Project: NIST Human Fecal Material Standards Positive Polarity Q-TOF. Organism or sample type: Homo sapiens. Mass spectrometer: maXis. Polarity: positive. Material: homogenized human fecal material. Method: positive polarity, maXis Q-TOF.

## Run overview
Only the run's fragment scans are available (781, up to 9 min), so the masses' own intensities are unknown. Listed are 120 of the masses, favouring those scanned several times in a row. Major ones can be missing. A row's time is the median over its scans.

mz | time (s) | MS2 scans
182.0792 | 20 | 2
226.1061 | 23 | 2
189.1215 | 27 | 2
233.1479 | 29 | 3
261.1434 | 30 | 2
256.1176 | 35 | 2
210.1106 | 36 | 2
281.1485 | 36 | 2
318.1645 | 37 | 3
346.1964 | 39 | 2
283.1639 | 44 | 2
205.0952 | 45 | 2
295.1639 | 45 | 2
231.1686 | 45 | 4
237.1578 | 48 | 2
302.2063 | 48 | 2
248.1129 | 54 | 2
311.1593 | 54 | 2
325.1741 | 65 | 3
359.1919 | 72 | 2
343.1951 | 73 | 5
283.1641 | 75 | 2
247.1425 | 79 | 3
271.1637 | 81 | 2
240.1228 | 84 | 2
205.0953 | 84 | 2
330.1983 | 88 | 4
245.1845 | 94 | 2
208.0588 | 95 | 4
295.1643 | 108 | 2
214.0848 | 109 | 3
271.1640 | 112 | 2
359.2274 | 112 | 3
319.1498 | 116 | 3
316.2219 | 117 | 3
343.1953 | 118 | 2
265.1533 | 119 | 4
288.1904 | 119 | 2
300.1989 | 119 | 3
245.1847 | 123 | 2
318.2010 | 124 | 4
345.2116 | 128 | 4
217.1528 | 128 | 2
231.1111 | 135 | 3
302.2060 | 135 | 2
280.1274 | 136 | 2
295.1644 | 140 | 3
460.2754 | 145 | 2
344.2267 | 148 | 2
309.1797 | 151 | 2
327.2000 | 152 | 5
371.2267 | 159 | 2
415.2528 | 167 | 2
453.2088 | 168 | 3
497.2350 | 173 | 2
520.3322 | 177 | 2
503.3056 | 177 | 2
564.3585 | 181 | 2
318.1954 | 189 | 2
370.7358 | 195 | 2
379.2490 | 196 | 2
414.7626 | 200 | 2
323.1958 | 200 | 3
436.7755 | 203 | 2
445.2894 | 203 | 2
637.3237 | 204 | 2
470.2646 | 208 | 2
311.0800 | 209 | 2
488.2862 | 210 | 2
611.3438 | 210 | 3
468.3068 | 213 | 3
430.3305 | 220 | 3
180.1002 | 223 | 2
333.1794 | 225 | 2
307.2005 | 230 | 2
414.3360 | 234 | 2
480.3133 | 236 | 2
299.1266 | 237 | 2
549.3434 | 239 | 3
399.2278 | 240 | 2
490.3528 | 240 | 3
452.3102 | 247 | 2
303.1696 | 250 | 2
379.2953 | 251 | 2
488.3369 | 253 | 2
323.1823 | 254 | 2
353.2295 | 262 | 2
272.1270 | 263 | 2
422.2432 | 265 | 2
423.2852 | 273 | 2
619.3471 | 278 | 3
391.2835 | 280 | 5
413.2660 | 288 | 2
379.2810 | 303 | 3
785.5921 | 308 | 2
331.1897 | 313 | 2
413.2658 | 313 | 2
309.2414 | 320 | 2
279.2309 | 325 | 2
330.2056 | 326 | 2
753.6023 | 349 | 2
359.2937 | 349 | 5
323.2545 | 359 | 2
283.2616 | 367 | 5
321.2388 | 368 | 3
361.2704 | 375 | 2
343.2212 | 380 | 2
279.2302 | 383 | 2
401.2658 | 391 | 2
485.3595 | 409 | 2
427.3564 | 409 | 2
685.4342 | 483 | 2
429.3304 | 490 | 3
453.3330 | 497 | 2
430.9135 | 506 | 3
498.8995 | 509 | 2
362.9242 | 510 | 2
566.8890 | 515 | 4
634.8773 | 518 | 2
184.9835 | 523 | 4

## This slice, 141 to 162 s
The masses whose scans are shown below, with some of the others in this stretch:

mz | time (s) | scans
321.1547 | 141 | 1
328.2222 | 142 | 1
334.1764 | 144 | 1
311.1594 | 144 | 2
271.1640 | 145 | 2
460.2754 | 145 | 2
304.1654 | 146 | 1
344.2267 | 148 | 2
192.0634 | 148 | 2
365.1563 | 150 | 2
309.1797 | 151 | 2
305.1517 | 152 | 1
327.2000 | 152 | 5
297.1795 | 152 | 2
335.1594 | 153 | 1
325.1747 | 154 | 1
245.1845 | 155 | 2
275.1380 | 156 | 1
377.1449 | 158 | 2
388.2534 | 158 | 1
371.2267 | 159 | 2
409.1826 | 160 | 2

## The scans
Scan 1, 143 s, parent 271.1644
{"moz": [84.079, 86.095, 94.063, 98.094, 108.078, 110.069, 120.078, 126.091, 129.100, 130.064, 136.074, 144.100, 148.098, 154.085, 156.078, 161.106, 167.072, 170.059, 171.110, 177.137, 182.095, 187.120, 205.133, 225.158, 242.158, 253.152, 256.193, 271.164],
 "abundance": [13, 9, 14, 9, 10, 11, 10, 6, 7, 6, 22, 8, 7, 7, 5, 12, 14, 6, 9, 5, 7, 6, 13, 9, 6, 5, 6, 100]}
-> Ion formula probably C13H23N2O4+. Estimated probability 0.56.
Peak assignments:
84.079: C5H10N+
86.095: C5H12N+
94.063: C6H8N+
98.094: C6H12N+
108.078: C7H10N+
126.091: C7H12NO+
129.100: C6H13N2O+
130.064: C9H8N+
136.074: C8H10NO+
144.100: C7H14NO2+
154.085: C8H12NO2+
156.078: C11H10N+
161.106: C10H13N2+
171.110: C8H15N2O2+
177.137: C11H17N2+
182.095: C13H12N+
187.120: C12H15N2+
205.133: C12H17N2O+
225.158: C12H21N2O2+
253.152: C13H21N2O3+
271.164: C13H23N2O4+ precursor

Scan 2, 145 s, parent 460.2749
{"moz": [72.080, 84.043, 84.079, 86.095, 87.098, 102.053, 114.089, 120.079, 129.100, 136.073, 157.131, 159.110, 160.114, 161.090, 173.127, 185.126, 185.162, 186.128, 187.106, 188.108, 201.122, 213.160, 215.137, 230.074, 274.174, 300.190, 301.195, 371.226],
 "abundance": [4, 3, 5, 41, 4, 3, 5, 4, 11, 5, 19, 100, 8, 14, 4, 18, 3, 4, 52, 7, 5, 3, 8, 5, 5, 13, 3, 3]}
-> C20H38N5O7+; most likely C20H37N5O7 as [M+H]+. No structure assigned. Estimated probability 0.88. Likely class: Carboxylic acids and derivatives.
Possible structures for C20H37N5O7 [M+H]+ (probability):
CC(C)CC(NC(=O)C(NC(=O)C(N)CO)C(C)C)C(=O)NC(C)C(=O)NC(C)C(=O)O (in silico) (8%)
CC(C)CC(NC(=O)C(C)NC(=O)C(NC(=O)C(N)CO)C(C)C)C(=O)NC(C)C(=O)O (in silico) (4%)
not listed (88%)
Peak assignments:
72.080: C4H10N+
84.079: C5H10N+
86.095: C5H12N+
120.079: C8H10N+
129.100: C6H13N2O+
136.073: C8H10NO+
157.131: C8H17N2O+
159.110: C7H15N2O2+
161.090: C6H13N2O3+
173.127: C8H17N2O2+
185.126: C9H17N2O2+
187.106: C8H15N2O3+
201.122: C9H17N2O3+
215.137: C10H19N2O3+
230.074: C8H12N3O5+
274.174: C12H24N3O4+

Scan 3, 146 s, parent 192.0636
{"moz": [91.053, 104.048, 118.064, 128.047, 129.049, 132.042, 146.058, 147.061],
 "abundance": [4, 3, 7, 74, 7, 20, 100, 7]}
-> (2-oxo-2,3-dihydro-1H-indol-3-yl)acetic acid, C10H9NO3, [M+H]+, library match (level 2). SMILES O=C(O)CC1C(O)=Nc2ccccc21 Ambiguous: 2-oxo-1,2,3,4-tetrahydroquinoline-4-carboxylic acid (O=C1CC(C(=O)O)c2ccccc2N1) fits too. (Indoles and derivatives).
Peak assignments:
91.053: C7H7+
104.048: C7H6N+
118.064: C8H8N+
128.047: C9H6N+
132.042: C8H6NO+
146.058: C9H8NO+

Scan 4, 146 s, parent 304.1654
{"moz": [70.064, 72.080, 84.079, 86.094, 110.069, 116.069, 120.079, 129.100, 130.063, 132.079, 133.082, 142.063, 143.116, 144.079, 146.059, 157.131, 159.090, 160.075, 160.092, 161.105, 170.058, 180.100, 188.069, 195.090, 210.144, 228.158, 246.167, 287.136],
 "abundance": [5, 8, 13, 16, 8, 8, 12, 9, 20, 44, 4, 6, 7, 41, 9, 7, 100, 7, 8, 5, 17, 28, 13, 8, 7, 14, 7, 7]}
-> [M+H]+ of C16H21N3O3; probably tryptophylvaline, CC(C)C(NC(=O)C(N)Cc1c[nH]c2ccccc12)C(=O)O or a near isomer. Estimated probability 0.71. Likely class: Carboxylic acids and derivatives.
Peak assignments:
70.064: C4H8N+
72.080: C4H10N+
84.079: C5H10N+
86.094: C5H12N+
110.069: C5H8N3+
116.069: C5H10NO2+
120.079: C8H10N+
129.100: C6H13N2O+
130.063: C9H8N+
132.079: C9H10N+
142.063: C10H8N+
143.116: C7H15N2O+
144.079: C10H10N+
146.059: C9H8NO+
157.131: C8H17N2O+
159.090: C10H11N2+
160.075: C10H10NO+
161.105: C10H13N2+
170.058: C11H8NO+
180.100: C10H14NO2+
188.069: C11H10NO2+
195.090: C13H11N2+
287.136: C16H19N2O3+

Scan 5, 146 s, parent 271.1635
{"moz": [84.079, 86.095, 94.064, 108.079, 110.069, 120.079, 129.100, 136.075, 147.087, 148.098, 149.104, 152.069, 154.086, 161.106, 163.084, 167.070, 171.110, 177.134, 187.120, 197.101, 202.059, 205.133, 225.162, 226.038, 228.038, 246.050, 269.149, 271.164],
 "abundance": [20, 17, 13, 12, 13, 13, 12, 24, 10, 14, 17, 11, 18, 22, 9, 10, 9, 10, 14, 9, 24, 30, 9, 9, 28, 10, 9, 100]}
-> Ion formula probably C13H23N2O4+. Another ion of the same compound would help confirm this. Estimated probability 0.52.
Peak assignments:
84.079: C5H10N+
86.095: C5H12N+
94.064: C6H8N+
108.079: C7H10N+
120.079: C8H10N+
129.100: C6H13N2O+
136.075: C8H10NO+
149.104: C9H13N2+
152.069: C8H10NO2+
154.086: C8H12NO2+
161.106: C10H13N2+
171.110: C8H15N2O2+
187.120: C12H15N2+
205.133: C12H17N2O+
271.164: C13H23N2O4+ precursor

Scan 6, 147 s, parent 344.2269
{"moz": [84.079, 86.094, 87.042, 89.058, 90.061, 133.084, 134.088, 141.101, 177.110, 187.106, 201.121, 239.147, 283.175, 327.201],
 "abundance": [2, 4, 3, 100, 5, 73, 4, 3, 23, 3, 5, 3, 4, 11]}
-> Best structure, with high confidence: heptaethylene glycol, OCCOCCOCCOCCOCCOCCOCCO (C14H30O8, [M+NH4]+). Estimated probability 0.95. Likely class: Organooxygen compounds.
Possible structures for C14H30O8 [M+NH4]+ (probability):
heptaethylene glycol, OCCOCCOCCOCCOCCOCCOCCO (95%)
not listed (5%)
Peak assignments:
89.058: C4H9O2+ (piece *CCOCCO)
133.084: C6H13O3+ (piece *CCOCCOCCO)
177.110: C8H17O4+ (piece *CCOCCOCCOCCO)
327.201: C14H31O8+

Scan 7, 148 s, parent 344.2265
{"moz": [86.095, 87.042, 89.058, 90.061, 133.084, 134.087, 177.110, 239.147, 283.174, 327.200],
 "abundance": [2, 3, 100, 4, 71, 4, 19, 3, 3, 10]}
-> Best structure, with high confidence: heptaethylene glycol, OCCOCCOCCOCCOCCOCCOCCO (C14H30O8, [M+NH4]+). Estimated probability 0.96.
Possible structures for C14H30O8 [M+NH4]+ (probability):
heptaethylene glycol, OCCOCCOCCOCCOCCOCCOCCO (96%)
not listed (4%)
Peak assignments:
89.058: C4H9O2+ (piece *CCOCCO)
133.084: C6H13O3+ (piece *CCOCCOCCO)
177.110: C8H17O4+ (piece *CCOCCOCCOCCO)
327.200: C14H31O8+

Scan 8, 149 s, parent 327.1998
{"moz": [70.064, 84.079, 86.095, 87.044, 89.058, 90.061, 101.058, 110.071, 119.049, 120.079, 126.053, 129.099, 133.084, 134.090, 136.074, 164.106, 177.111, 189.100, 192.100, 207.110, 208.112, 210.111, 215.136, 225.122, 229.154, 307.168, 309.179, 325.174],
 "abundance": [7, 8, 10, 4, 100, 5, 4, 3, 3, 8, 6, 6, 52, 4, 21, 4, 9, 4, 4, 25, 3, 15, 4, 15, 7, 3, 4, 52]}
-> Appears at about the same time as scan 6, and together they fit one molecule, C14H30O8, as [M+NH4]+ there and [M+H]+ here. Best structure, with high confidence: heptaethylene glycol, OCCOCCOCCOCCOCCOCCOCCO (C14H30O8, [M+H]+). Estimated probability 1.00.
Possible structures for C14H30O8 [M+H]+ (probability):
heptaethylene glycol, OCCOCCOCCOCCOCCOCCOCCO (100%)
not listed (0%)
Peak assignments:
87.044: C4H7O2+
89.058: C4H9O2+ (piece *CCOCCO)
133.084: C6H13O3+ (piece *CCOCCOCCO)
177.111: C8H17O4+ (piece *CCOCCOCCOCCO)

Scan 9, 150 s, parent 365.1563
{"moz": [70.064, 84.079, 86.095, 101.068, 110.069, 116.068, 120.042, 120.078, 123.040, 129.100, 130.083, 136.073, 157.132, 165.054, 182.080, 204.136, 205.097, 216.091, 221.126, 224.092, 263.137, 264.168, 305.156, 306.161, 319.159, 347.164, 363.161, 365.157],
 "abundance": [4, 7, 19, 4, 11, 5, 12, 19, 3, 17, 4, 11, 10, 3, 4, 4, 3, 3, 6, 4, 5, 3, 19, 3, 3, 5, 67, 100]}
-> Comes out with scan 6, and the two masses fit one molecule, C14H30O8, as [M+NH4]+ there and [M+K]+ here. From this scan alone: By mass alone: 86.095 C5H12N+, 84.079 C5H10N+, 70.064 C4H8N+. Often a marker: 86.095 (leucine or isoleucine immonium); isomers are possible.

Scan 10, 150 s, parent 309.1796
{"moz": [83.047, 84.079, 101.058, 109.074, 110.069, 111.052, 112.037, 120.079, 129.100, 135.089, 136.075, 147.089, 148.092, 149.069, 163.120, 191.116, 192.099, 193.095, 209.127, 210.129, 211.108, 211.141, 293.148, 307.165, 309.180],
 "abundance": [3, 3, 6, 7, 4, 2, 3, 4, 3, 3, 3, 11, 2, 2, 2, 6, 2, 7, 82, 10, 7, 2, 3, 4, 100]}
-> Ion formula probably C16H25N2O4+. Estimated probability 0.64.
Peak assignments:
84.079: C5H10N+
101.058: C5H9O2+
109.074: C6H9N2+
120.079: C8H10N+
147.089: C9H11N2+
191.116: C11H15N2O+
193.095: C10H13N2O2+
209.127: C11H17N2O2+
211.108: C15H15O+
309.180: C16H25N2O4+ precursor

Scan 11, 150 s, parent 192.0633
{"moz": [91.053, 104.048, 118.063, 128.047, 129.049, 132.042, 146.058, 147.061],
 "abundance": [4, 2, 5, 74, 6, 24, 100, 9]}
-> [M+H]+ of C10H9NO3, probably (2-oxo-2,3-dihydro-1H-indol-3-yl)acetic acid, O=C(O)CC1C(O)=Nc2ccccc21. Estimated probability 0.88. Likely class: Indoles and derivatives.
Possible structures for C10H9NO3 [M+H]+ (probability):
(2-oxo-2,3-dihydro-1H-indol-3-yl)acetic acid, O=C(O)CC1C(O)=Nc2ccccc21 (88%)
not listed (12%)
Peak assignments:
91.053: C7H7+ benzyl/tropylium
118.063: C8H8N+
128.047: C9H6N+
132.042: C8H6NO+ (piece *C1C(O)=Nc2ccccc21)
146.058: C9H8NO+

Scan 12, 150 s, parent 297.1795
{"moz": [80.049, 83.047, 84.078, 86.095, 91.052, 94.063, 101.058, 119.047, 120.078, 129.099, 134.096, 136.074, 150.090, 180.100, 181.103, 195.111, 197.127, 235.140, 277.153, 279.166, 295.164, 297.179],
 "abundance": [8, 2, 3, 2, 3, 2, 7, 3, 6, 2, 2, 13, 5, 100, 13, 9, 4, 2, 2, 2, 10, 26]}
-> Ion formula C15H25N2O4+; adduct and structure open. Estimated probability 0.96.
Peak assignments:
80.049: C5H6N+
101.058: C5H9O2+
136.074: C8H10NO+
150.090: C9H12NO+
180.100: C10H14NO2+
195.111: C10H15N2O2+
197.127: C10H17N2O2+
297.179: C15H25N2O4+ precursor

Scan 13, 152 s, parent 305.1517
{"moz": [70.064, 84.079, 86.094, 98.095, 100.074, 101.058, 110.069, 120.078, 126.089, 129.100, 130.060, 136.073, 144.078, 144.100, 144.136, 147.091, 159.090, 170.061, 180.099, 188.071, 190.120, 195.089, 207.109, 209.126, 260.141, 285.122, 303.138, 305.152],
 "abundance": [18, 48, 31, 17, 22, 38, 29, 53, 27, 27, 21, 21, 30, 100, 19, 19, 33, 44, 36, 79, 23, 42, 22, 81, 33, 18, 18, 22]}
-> Candidate ion formulas, none certain: C13H25N2O4S+, score 0.71. The first would be C13H24N2O4S as [M+H]+. Under C13H25N2O4S+: assigned ions: 209.126 C11H17N2O2+, 207.109 C11H15N2O2+, 190.120 C12H16NO+, 188.071 C8H14NO2S+, 180.099 C10H14NO2+, 170.061 C8H12NOS+, 159.090 C10H11N2+, 147.091 C9H11N2+, 144.136 C8H18NO+, 144.100 C7H14NO2+, 144.078 C10H10N+, 136.073 C8H10NO+, 129.100 C6H13N2O+, 126.089 C7H12NO+, 120.078 C8H10N+, 101.058 C5H9O2+, 100.074 C5H10NO+, 98.095 C6H12N+, 86.094 C5H12N+, 84.079 C5H10N+, 70.064 C4H8N+.

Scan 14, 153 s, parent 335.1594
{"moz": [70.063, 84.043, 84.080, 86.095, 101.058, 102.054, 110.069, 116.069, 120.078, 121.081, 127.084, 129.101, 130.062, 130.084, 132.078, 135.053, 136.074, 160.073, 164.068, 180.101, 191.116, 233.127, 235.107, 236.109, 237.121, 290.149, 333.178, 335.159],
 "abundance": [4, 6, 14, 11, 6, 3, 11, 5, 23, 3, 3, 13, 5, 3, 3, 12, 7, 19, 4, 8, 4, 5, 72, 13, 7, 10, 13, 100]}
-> Ion formula probably C17H23N2O5+. Another ion of the same compound would help confirm this. Estimated probability 0.61.
Peak assignments:
70.063: C4H8N+
84.043: C4H6NO+
84.080: C5H10N+
86.095: C5H12N+
101.058: C5H9O2+
102.054: C4H8NO2+
116.069: C5H10NO2+
120.078: C8H10N+
127.084: C6H11N2O+
129.101: C6H13N2O+
130.062: C9H8N+
130.084: C6H12NO2+
132.078: C9H10N+
135.053: C7H7N2O+
136.074: C8H10NO+
160.073: C10H10NO+
164.068: C9H10NO2+
180.101: C10H14NO2+
191.116: C11H15N2O+
233.127: C13H17N2O2+
235.107: C12H15N2O3+
237.121: C12H17N2O3+
335.159: C17H23N2O5+ precursor

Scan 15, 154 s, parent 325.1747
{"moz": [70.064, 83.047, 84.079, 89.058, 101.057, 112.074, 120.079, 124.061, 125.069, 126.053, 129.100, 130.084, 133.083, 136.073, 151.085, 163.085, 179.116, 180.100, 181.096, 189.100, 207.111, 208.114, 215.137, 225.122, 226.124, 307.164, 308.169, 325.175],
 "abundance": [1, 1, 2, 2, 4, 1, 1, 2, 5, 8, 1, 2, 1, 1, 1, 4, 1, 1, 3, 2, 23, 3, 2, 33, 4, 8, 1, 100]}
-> C16H25N2O5+; most likely C16H24N2O5 as [M+H]+. No structure assigned. This scan alone may not settle the call. Estimated probability 0.74.
Peak assignments:
84.079: C5H10N+
89.058: C4H9O2+
101.057: C5H9O2+
112.074: C6H10NO+
125.069: C6H9N2O+
126.053: C6H8NO2+
130.084: C6H12NO2+
163.085: C9H11N2O+
181.096: C9H13N2O2+
189.100: C11H13N2O+
207.111: C11H15N2O2+
215.137: C10H19N2O3+
225.122: C11H17N2O3+
307.164: C16H23N2O4+
325.175: C16H25N2O5+ precursor

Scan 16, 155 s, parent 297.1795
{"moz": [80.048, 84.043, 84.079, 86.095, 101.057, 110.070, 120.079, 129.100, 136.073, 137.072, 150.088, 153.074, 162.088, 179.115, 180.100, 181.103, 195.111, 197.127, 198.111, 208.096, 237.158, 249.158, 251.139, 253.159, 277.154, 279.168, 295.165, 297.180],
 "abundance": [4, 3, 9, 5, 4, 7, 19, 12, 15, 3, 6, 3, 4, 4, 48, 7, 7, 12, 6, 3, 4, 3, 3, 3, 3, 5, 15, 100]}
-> Ion formula C15H25N2O4+; adduct and structure open. Estimated probability 0.96.
Peak assignments:
80.048: C5H6N+
84.043: C4H6NO+
84.079: C5H10N+
86.095: C5H12N+
120.079: C8H10N+
129.100: C6H13N2O+
136.073: C8H10NO+
150.088: C9H12NO+
179.115: C10H15N2O+
180.100: C10H14NO2+
195.111: C10H15N2O2+
197.127: C10H17N2O2+
198.111: C10H16NO3+
208.096: C11H14NO3+
237.158: C13H21N2O2+
249.158: C14H21N2O2+
279.168: C15H23N2O3+
297.180: C15H25N2O4+ precursor

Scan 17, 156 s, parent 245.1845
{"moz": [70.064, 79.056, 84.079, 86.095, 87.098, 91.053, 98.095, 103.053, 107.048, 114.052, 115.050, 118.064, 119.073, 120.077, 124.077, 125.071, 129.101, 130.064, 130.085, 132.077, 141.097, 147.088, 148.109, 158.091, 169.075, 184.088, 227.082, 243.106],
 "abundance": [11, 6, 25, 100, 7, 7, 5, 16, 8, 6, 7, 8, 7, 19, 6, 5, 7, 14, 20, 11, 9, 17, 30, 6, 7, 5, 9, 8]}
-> Ion formula probably C12H25N2O3+. Estimated probability 0.56. Likely class: Carboxylic acids and derivatives.
Peak assignments:
70.064: C4H8N+
84.079: C5H10N+
86.095: C5H12N+
91.053: C7H7+
98.095: C6H12N+
103.053: C8H7+
107.048: C7H7O+
114.052: C5H8NO2+
115.050: C4H7N2O2+
118.064: C8H8N+
125.071: C6H9N2O+
129.101: C6H13N2O+
130.064: C9H8N+
130.085: C6H12NO2+
148.109: C10H14N+

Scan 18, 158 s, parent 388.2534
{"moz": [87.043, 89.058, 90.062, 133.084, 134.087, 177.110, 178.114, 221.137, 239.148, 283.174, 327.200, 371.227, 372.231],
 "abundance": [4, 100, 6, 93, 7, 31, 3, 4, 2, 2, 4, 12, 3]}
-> [M+NH4]+ of C16H34O9, probably Octaethylene glycol, OCCOCCOCCOCCOCCOCCOCCOCCO. Estimated probability 0.89. Likely class: Organooxygen compounds.
Possible structures for C16H34O9 [M+NH4]+ (probability):
Octaethylene glycol, OCCOCCOCCOCCOCCOCCOCCOCCO (89%)
not listed (11%)
Peak assignments:
89.058: C4H9O2+ (piece *CCOCCO)
133.084: C6H13O3+ (piece *CCOCCOCCO)
177.110: C8H17O4+ (piece *CCOCCOCCOCCO)
371.227: C16H35O9+

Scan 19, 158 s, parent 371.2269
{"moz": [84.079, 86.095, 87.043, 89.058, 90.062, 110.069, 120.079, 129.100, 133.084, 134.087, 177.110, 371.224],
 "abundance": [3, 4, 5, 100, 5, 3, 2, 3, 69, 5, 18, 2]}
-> Comes out with scan 18, and together they fit one molecule, C16H34O9, as [M+NH4]+ there and [M+H]+ here. Best structure, with high confidence: Octaethylene glycol, OCCOCCOCCOCCOCCOCCOCCOCCO (C16H34O9, [M+H]+). Estimated probability 0.91. Likely class: Organooxygen compounds.
Possible structures for C16H34O9 [M+H]+ (probability):
Octaethylene glycol, OCCOCCOCCOCCOCCOCCOCCOCCO (91%)
not listed (9%)
Peak assignments:
87.043: C4H7O2+
89.058: C4H9O2+ (piece *CCOCCO)
133.084: C6H13O3+ (piece *CCOCCOCCO)
177.110: C8H17O4+ (piece *CCOCCOCCOCCO)
371.224: C16H35O9+ precursor

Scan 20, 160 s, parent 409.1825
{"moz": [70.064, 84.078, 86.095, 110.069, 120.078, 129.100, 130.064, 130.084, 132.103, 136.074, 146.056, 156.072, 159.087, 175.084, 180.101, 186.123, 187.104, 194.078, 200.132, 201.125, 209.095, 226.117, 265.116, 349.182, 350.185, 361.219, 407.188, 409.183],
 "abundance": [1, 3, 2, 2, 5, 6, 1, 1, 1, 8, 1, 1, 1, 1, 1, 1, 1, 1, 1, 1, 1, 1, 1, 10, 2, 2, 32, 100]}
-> Elutes with scan 18, and together they fit one molecule, C16H34O9, as [M+NH4]+ there and [M+K]+ here. That would make the ion C16H34KO9+.

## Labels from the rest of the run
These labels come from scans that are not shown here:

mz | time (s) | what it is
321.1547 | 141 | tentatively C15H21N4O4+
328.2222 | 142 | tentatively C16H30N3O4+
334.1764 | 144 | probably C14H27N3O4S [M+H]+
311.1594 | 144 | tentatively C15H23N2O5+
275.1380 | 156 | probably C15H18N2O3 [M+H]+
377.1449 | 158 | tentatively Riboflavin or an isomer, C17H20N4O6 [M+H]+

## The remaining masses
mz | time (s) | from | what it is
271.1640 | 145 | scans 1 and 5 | tentatively C13H23N2O4+
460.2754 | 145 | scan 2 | probably C20H37N5O7 [M+H]+
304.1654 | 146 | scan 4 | likely tryptophylvaline or an isomer, C16H21N3O3 [M+H]+
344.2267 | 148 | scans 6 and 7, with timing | probably [M+NH4]+ of the molecule that gives 327.2000 (heptaethylene glycol), usually a lab contaminant
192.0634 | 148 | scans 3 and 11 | putatively (2-oxo-2,3-dihydro-1H-indol-3-yl)acetic acid or an isomer, C10H9NO3 [M+H]+
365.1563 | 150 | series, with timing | probably [M+K]+ of the molecule that gives 327.2000 (heptaethylene glycol), usually a lab contaminant
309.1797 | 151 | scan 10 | tentatively C16H25N2O4+
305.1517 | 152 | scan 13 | unlabelled
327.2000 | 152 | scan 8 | heptaethylene glycol, C14H30O8 [M+H]+, usually a lab contaminant
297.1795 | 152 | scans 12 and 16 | C15H25N2O4+
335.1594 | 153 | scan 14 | tentatively C17H23N2O5+
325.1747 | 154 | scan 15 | probably C16H24N2O5 [M+H]+
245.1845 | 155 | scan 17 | tentatively C12H25N2O3+
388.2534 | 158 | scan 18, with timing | probably [M+NH4]+ of the molecule that gives 371.2267 (Octaethylene glycol), usually a lab contaminant
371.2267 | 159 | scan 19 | Octaethylene glycol, C16H34O9 [M+H]+, usually a lab contaminant
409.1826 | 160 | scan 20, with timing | probably [M+K]+ of the molecule that gives 371.2267 (Octaethylene glycol), usually a lab contaminant

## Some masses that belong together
- At 152 s, 3 masses probably come from one molecule, heptaethylene glycol (C14H30O8), usually a lab contaminant: 327.2000 [M+H]+, 344.2267 [M+NH4]+ and 365.1563 [M+K]+.
- At 159 s, 3 masses probably come from one molecule, Octaethylene glycol (C16H34O9), usually a lab contaminant: 371.2267 [M+H]+, 388.2534 [M+NH4]+ and 409.1826 [M+K]+.